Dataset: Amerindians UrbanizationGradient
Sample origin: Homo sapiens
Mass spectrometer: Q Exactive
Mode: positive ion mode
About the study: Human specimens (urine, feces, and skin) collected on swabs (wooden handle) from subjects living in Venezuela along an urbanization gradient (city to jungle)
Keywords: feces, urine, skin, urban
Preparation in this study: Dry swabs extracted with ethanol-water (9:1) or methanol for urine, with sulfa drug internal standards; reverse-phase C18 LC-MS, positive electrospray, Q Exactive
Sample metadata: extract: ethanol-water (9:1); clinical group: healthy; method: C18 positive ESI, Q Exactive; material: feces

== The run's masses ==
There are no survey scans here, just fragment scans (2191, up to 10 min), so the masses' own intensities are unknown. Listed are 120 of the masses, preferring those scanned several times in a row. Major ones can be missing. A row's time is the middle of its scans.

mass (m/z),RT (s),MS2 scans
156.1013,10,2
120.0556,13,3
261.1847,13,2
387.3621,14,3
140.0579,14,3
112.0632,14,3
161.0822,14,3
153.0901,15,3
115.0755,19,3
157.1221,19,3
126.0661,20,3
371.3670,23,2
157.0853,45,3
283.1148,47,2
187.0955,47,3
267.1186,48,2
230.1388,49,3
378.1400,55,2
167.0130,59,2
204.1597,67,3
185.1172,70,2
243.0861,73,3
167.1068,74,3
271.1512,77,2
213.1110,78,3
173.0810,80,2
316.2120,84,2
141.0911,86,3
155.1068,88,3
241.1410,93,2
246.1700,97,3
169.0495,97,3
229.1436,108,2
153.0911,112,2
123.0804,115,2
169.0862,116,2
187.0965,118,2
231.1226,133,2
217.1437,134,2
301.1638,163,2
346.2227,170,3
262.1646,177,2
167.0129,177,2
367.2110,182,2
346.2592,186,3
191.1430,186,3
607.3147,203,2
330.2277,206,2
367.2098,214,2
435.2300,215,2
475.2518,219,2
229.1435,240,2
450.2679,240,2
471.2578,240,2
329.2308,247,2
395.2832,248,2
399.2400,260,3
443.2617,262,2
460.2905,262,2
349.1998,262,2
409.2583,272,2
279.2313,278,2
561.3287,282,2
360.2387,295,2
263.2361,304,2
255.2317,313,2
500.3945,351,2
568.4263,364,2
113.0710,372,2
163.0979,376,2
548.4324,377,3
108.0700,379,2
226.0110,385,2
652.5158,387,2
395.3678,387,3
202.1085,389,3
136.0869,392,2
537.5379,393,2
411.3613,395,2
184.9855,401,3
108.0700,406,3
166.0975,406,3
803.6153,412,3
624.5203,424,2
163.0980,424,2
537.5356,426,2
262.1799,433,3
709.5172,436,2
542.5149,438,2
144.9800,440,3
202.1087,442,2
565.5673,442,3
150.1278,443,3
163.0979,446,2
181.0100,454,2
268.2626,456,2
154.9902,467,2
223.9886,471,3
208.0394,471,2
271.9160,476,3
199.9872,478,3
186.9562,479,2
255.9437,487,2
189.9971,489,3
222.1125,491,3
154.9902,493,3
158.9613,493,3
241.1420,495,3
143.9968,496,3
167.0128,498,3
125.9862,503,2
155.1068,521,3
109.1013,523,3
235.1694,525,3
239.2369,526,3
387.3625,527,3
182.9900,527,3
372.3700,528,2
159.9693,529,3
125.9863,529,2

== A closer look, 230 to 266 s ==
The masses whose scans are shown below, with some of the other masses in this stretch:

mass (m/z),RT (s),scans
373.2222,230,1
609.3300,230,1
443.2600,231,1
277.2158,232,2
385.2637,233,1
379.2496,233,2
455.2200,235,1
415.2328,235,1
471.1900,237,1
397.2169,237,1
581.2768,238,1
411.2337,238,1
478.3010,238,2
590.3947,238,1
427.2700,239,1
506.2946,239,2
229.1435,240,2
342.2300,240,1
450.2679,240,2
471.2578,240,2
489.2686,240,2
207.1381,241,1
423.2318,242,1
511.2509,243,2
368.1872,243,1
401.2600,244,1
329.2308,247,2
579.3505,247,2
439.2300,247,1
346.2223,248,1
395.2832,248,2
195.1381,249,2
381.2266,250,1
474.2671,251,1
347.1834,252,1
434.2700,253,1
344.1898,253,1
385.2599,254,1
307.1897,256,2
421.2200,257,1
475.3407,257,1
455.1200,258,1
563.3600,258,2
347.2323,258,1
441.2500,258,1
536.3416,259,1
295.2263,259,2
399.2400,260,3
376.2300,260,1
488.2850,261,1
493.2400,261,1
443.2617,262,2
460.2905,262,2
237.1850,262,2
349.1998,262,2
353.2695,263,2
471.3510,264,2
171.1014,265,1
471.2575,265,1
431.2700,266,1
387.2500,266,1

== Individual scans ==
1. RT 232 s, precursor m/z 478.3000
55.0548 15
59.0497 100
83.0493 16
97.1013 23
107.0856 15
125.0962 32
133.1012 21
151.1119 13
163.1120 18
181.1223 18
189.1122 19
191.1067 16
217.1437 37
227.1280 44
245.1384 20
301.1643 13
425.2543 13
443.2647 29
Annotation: Likely formula C23H40O9 ([M+NH4]+, ion C23H44NO9+).
Peak assignments: 55.0548: C4H7+; 59.0497: C3H7O+; 83.0493: C5H7O+; 97.1013: C7H13+; 107.0856: C8H11+; 151.1119: C10H15O+; 163.1120: C11H15O+; 181.1223: C11H17O2+; 189.1122: C9H17O4+; 191.1067: C12H15O2+; 217.1437: C11H21O4+; 227.1280: C12H19O4+; 245.1384: C12H21O5+; 301.1643: C15H25O6+ (loss of C8H19NO3); 425.2543: C23H37O7+ (loss of 2 H2O + NH3); 443.2647: C23H39O8+ (loss of H2O + NH3)

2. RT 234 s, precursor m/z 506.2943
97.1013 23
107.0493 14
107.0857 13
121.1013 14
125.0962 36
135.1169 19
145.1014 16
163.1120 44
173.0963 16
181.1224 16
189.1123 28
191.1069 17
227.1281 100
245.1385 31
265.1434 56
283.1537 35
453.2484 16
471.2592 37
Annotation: Likely formula C24H40O10 ([M+NH4]+, ion C24H44NO10+). A better scan would help confirm this.
Peak assignments: 97.1013: C7H13+; 107.0493: C7H7O+; 107.0857: C8H11+; 135.1169: C10H15+; 145.1014: C11H13+; 163.1120: C11H15O+; 173.0963: C12H13O+; 181.1224: C11H17O2+; 189.1123: C9H17O4+; 191.1069: C12H15O2+; 227.1281: C12H19O4+; 245.1385: C12H21O5+; 265.1434: C15H21O4+; 283.1537: C15H23O5+; 453.2484: C24H37O8+ (loss of 2 H2O + NH3); 471.2592: C24H39O9+ (loss of H2O + NH3)

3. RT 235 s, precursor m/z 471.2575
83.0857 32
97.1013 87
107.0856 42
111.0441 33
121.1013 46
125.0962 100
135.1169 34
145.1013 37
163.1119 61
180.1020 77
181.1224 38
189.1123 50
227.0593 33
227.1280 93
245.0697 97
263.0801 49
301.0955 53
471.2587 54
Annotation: Comes out with scan 2, and together they fit one molecule, C24H40O10, as [M+NH4]+ there and [M+H-H2O]+ here. The ion is then C24H39O9+.
Peak assignments: 83.0857: C6H11+; 97.1013: C7H13+; 107.0856: C8H11+; 111.0441: C6H7O2+; 135.1169: C10H15+; 145.1013: C11H13+; 163.1119: C11H15O+; 181.1224: C11H17O2+; 189.1123: C9H17O4+; 227.1280: C12H19O4+; 471.2587: C24H39O9+ (precursor)

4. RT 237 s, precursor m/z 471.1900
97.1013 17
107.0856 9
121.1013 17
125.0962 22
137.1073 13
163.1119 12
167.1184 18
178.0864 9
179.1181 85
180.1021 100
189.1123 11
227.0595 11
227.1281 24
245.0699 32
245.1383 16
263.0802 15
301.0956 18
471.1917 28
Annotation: Small ions: 167.1184 C9H15N2O+, 137.1073 C8H13N2+, 107.0856 C8H11+, 97.1013 C7H13+.

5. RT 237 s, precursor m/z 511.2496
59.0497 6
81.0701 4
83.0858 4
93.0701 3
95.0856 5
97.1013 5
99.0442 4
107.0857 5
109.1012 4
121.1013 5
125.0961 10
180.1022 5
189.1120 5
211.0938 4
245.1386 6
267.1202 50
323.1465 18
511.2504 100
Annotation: Elutes with scan 2, and the two masses fit one molecule, C24H40O10, as [M+NH4]+ there and [M+Na]+ here. That would make the ion C24H40NaO10+.
Peak assignments: 59.0497: C3H7O+; 81.0701: C6H9+; 83.0858: C6H11+; 93.0701: C7H9+; 95.0856: C7H11+; 97.1013: C7H13+; 99.0442: C5H7O2+; 107.0857: C8H11+; 109.1012: C8H13+; 189.1120: C9H17O4+; 211.0938: C9H16NaO4+; 245.1386: C12H21O5+; 267.1202: C12H20NaO5+; 323.1465: C15H24NaO6+ (loss of C9H16O4); 511.2504: C24H40NaO10+ (precursor)

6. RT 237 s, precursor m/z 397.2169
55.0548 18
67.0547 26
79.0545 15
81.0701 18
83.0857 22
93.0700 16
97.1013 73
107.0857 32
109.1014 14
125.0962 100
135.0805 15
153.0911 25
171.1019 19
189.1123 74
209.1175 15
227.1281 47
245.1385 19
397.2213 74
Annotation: Ion formula probably C19H34NaO7+. This ion alone may not settle the call.
Peak assignments: 55.0548: C4H7+; 67.0547: C5H7+; 79.0545: C6H7+; 81.0701: C6H9+; 83.0857: C6H11+; 93.0700: C7H9+; 97.1013: C7H13+; 107.0857: C8H11+; 109.1014: C8H13+; 135.0805: C9H11O+; 153.0911: C9H13O2+; 171.1019: C9H15O3+; 189.1123: C9H17O4+; 209.1175: C12H17O3+; 227.1281: C12H19O4+ (loss of C7H15NaO3); 245.1385: C12H21O5+ (loss of C7H13NaO2); 397.2213: C19H34NaO7+ (precursor)

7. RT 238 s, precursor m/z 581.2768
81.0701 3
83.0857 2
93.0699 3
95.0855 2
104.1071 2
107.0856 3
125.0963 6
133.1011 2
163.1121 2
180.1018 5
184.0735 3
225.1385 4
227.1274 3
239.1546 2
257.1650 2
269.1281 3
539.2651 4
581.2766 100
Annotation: Neutral losses: C2H2O to 539.2651. Small ions: 107.0856 C8H11+, 104.1071 C5H14NO+, 95.0855 C7H11+, 93.0699 C7H9+, 83.0857 C6H11+, 81.0701 C6H9+.

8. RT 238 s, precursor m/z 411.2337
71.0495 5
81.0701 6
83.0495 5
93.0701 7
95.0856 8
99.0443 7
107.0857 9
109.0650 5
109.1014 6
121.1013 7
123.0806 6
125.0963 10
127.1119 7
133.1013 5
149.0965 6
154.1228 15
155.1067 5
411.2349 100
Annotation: Ion formula probably C20H36NaO7+. This ion alone may not settle the call.
Peak assignments: 71.0495: C4H7O+; 81.0701: C6H9+; 83.0495: C5H7O+; 93.0701: C7H9+; 95.0856: C7H11+; 99.0443: C5H7O2+; 107.0857: C8H11+; 109.0650: C7H9O+; 109.1014: C8H13+; 127.1119: C8H15O+; 149.0965: C10H13O+; 155.1067: C9H15O2+; 411.2349: C20H36NaO7+ (precursor)

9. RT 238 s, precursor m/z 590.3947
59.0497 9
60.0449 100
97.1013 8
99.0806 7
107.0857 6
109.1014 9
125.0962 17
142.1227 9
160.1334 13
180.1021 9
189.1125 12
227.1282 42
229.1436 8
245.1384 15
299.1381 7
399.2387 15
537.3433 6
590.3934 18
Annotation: Small ions: 109.1014 C8H13+, 107.0857 C8H11+, 97.1013 C7H13+, 60.0449 C2H6NO+, 59.0497 C3H7O+.

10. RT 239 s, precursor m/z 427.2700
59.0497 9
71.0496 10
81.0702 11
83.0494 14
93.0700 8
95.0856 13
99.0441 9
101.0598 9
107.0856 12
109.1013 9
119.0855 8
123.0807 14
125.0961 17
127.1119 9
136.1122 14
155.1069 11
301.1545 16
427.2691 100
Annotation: Ion formula probably C23H39O7+. A better scan would help confirm this.
Peak assignments: 59.0497: C3H7O+; 71.0496: C4H7O+; 81.0702: C6H9+; 83.0494: C5H7O+; 93.0700: C7H9+; 95.0856: C7H11+; 99.0441: C5H7O2+; 101.0598: C5H9O2+; 107.0856: C8H11+; 109.1013: C8H13+; 119.0855: C9H11+; 127.1119: C8H15O+; 155.1069: C9H15O2+; 427.2691: C23H39O7+ (precursor)

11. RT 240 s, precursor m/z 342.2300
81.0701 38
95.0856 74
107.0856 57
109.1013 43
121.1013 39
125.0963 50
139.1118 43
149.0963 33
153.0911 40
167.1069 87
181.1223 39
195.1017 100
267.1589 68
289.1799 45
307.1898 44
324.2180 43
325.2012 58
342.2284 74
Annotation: Small ions: 109.1013 C8H13+, 107.0856 C8H11+, 95.0856 C7H11+, 81.0701 C6H9+.

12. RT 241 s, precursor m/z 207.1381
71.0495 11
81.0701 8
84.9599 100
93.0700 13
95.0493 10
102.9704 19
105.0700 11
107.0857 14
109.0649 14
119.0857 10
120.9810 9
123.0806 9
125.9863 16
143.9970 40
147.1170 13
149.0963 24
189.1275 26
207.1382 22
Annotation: Ion formula C13H19O2+; adduct and structure open. Some main peaks are unassigned, so the spectrum may be mixed.

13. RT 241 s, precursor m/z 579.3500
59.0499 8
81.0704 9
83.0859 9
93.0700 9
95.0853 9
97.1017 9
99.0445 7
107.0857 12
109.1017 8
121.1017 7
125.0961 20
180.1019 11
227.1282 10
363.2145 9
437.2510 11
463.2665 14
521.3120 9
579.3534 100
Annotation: Small ions: 109.1017 C8H13+, 107.0857 C8H11+, 99.0445 C5H7O2+, 97.1017 C7H13+, 95.0853 C7H11+, 93.0700 C7H9+, 83.0859 C6H11+, 81.0704 C6H9+, 59.0499 C3H7O+.

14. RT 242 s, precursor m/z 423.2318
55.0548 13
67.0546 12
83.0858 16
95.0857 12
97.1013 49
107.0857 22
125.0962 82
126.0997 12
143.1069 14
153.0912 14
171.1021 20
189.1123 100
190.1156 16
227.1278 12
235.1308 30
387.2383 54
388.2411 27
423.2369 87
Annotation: Small ions: 107.0857 C8H11+, 97.1013 C7H13+, 95.0857 C7H11+, 83.0858 C6H11+, 67.0546 C5H7+, 55.0548 C4H7+.

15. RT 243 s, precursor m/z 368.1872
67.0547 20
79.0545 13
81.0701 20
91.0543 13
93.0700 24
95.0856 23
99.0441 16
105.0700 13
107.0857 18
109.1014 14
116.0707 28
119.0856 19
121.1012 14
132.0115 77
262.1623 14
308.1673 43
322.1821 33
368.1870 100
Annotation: Likely formula C19H29NO4S ([M+H]+, ion C19H30NO4S+).
Peak assignments: 67.0547: C5H7+; 79.0545: C6H7+; 81.0701: C6H9+; 91.0543: C7H7+; 93.0700: C7H9+; 95.0856: C7H11+; 99.0441: C5H7O2+; 105.0700: C8H9+; 107.0857: C8H11+; 109.1014: C8H13+; 116.0707: C5H10NO2+; 119.0856: C9H11+; 132.0115: C4H6NO2S+; 262.1623: C16H24NS+ (loss of C3H6O4); 308.1673: C17H26NO2S+ (loss of C2H4O2); 322.1821: C18H28NO2S+ (loss of CH2O2); 368.1870: C19H30NO4S+ (precursor)

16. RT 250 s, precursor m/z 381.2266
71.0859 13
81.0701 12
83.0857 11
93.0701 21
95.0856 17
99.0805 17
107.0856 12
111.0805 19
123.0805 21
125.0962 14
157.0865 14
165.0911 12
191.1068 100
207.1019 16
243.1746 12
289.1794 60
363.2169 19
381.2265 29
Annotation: Ion C21H33O6+; neutral C21H32O6, RDBE 6; structure open.
Peak assignments: 71.0859: C5H11+; 81.0701: C6H9+; 83.0857: C6H11+; 93.0701: C7H9+; 95.0856: C7H11+; 99.0805: C6H11O+; 107.0856: C8H11+; 111.0805: C7H11O+; 157.0865: C8H13O3+; 165.0911: C10H13O2+; 191.1068: C12H15O2+ (loss of C9H18O4); 207.1019: C12H15O3+ (loss of C9H18O3); 243.1746: C17H23O+ (loss of C4H10O5); 289.1794: C18H25O3+ (loss of C3H8O3); 363.2169: C21H31O5+ (loss of H2O); 381.2265: C21H33O6+ (precursor)

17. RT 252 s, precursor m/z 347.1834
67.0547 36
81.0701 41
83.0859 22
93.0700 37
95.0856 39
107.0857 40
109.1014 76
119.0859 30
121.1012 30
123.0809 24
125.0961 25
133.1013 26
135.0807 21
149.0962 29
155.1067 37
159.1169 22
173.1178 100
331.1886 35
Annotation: Ion formula C18H28NaO5+; adduct and structure open. This ion alone may not settle the call.
Peak assignments: 67.0547: C5H7+; 81.0701: C6H9+; 83.0859: C6H11+; 93.0700: C7H9+; 95.0856: C7H11+; 107.0857: C8H11+; 109.1014: C8H13+; 119.0859: C9H11+; 135.0807: C9H11O+; 149.0962: C10H13O+ (loss of C8H15NaO4); 155.1067: C9H15O2+ (loss of C9H13NaO3); 159.1169: C12H15+ (loss of C6H13NaO5); 173.1178: C9H17O3+ (loss of C9H11NaO2)

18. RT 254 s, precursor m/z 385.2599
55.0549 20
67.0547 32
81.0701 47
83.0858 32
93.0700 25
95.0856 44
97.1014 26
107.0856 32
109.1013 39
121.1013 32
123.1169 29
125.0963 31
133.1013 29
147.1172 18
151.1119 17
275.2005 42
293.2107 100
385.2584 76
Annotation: Ion formula probably C21H37O6+.
Peak assignments: 55.0549: C4H7+; 67.0547: C5H7+; 81.0701: C6H9+; 83.0858: C6H11+; 93.0700: C7H9+; 95.0856: C7H11+; 97.1014: C7H13+; 107.0856: C8H11+; 109.1013: C8H13+; 123.1169: C9H15+; 147.1172: C11H15+; 151.1119: C10H15O+; 275.2005: C18H27O2+; 293.2107: C18H29O3+ (loss of C3H8O3); 385.2584: C21H37O6+ (precursor)

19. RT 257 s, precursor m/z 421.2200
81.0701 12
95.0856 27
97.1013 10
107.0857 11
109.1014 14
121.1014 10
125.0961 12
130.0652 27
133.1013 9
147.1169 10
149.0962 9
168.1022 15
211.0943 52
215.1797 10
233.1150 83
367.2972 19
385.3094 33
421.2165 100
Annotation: Small ions: 147.1169 C11H15+, 130.0652 C9H8N+, 109.1014 C8H13+, 107.0857 C8H11+, 97.1013 C7H13+, 95.0856 C7H11+, 81.0701 C6H9+.

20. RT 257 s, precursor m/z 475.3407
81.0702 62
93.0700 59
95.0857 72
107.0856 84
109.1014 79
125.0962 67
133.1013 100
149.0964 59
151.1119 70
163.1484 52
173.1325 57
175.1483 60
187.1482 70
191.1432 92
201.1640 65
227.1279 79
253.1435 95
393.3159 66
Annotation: Ion formula probably C29H47O5+.
Peak assignments: 81.0702: C6H9+; 93.0700: C7H9+; 95.0857: C7H11+; 107.0856: C8H11+; 109.1014: C8H13+; 149.0964: C10H13O+; 151.1119: C10H15O+; 163.1484: C12H19+; 173.1325: C13H17+; 175.1483: C13H19+; 187.1482: C14H19+; 191.1432: C13H19O+; 201.1640: C15H21+; 227.1279: C12H19O4+; 253.1435: C14H21O4+; 393.3159: C28H41O+

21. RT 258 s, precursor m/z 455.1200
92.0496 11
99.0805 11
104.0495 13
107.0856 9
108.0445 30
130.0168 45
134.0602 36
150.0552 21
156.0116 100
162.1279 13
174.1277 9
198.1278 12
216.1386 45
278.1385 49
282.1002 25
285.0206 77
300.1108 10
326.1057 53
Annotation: Small ions: 174.1277 C12H16N+, 162.1279 C11H16N+, 107.0856 C8H11+, 104.0495 C7H6N+, 92.0496 C6H6N+.

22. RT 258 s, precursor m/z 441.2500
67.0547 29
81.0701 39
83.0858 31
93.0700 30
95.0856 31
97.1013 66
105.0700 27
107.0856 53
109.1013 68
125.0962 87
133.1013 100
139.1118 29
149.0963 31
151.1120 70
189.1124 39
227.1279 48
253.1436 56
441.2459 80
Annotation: Ion formula probably C23H37O8+.
Peak assignments: 67.0547: C5H7+; 81.0701: C6H9+; 83.0858: C6H11+; 93.0700: C7H9+; 95.0856: C7H11+; 97.1013: C7H13+; 105.0700: C8H9+; 107.0856: C8H11+; 109.1013: C8H13+; 139.1118: C9H15O+; 149.0963: C10H13O+; 151.1120: C10H15O+; 189.1124: C9H17O4+; 227.1279: C12H19O4+; 253.1436: C14H21O4+ (loss of C9H16O4); 441.2459: C23H37O8+ (precursor)

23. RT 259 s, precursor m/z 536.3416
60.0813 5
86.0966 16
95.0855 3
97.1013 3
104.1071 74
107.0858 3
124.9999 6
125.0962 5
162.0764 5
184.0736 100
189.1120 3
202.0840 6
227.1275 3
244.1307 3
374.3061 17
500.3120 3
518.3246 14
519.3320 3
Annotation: Small ions: 104.1071 C5H14NO+, 86.0966 C5H12N+.

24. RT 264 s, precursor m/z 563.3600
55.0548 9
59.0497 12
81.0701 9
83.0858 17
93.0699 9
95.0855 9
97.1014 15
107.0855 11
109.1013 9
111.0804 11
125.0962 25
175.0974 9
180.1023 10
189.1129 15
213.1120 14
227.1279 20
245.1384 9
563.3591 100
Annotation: Small ions: 109.1013 C8H13+, 107.0855 C8H11+, 97.1014 C7H13+, 95.0855 C7H11+, 93.0699 C7H9+, 83.0858 C6H11+, 81.0701 C6H9+, 59.0497 C3H7O+, 55.0548 C4H7+. Tentative formulas, best first: C32H51O8+, score 0.20.

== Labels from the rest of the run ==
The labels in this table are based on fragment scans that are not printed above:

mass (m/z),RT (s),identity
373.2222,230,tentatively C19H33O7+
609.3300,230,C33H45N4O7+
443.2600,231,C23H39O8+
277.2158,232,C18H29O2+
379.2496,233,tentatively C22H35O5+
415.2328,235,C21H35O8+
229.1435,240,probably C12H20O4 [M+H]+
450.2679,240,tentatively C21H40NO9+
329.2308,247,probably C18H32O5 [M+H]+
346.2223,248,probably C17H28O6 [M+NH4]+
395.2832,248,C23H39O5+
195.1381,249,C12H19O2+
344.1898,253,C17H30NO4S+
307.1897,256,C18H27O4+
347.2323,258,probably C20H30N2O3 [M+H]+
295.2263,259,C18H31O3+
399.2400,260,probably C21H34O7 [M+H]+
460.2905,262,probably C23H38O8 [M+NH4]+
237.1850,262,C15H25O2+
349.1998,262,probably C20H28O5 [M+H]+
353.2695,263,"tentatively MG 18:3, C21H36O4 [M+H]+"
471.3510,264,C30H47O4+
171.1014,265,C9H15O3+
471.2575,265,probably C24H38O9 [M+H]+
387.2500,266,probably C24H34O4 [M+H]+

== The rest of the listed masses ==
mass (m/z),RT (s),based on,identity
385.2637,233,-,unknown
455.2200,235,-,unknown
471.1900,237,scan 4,unknown
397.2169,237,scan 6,tentatively C19H34NaO7+
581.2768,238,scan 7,unknown
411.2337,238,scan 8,tentatively C20H36NaO7+
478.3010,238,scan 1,probably C23H40O9 [M+NH4]+
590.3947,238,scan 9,unknown
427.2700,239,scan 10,tentatively C23H39O7+
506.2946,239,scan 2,probably C24H40O10 [M+NH4]+
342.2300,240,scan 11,unknown
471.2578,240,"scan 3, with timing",probably [M+H-H2O]+ of the molecule that gives 506.2946 (C24H40O10)
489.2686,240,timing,probably [M+H]+ of the molecule that gives 506.2946 (C24H40O10)
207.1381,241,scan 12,probably C13H19O2+ (the spectrum may be mixed)
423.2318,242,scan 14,unknown
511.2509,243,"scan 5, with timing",probably [M+Na]+ of the molecule that gives 506.2946 (C24H40O10)
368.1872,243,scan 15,probably C19H29NO4S [M+H]+
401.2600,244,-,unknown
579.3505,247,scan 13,unknown
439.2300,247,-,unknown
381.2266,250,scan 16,C21H33O6+
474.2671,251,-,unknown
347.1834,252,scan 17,probably C18H28NaO5+
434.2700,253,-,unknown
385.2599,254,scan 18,tentatively C21H37O6+
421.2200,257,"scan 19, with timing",probably [M+Na]+ of the molecule that gives 399.2400 (C21H34O7)
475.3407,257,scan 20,tentatively C29H47O5+
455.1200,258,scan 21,unknown
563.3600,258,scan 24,unknown
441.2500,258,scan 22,tentatively C23H37O8+
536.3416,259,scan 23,unknown
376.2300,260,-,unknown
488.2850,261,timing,probably [M+NH4]+ of the molecule that gives 471.2575 (C24H38O9)
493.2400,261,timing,probably [M+Na]+ of the molecule that gives 471.2575 (C24H38O9)
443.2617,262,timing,probably [M+H]+ of the molecule that gives 460.2905 (C23H38O8)
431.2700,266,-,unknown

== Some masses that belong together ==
- At 239 s, 4 masses probably come from one molecule, C24H40O10: 506.2946 [M+NH4]+, 489.2686 [M+H]+, 511.2509 [M+Na]+ and 471.2578 [M+H-H2O]+.
- At 260 s, 2 masses probably come from one molecule, C21H34O7: 399.2400 [M+H]+ and 421.2200 [M+Na]+.
- At 262 s, 2 masses probably come from one molecule, C23H38O8: 460.2905 [M+NH4]+ and 443.2617 [M+H]+.
- At 265 s, 3 masses probably come from one molecule, C24H38O9: 471.2575 [M+H]+, 493.2400 [M+Na]+ and 488.2850 [M+NH4]+.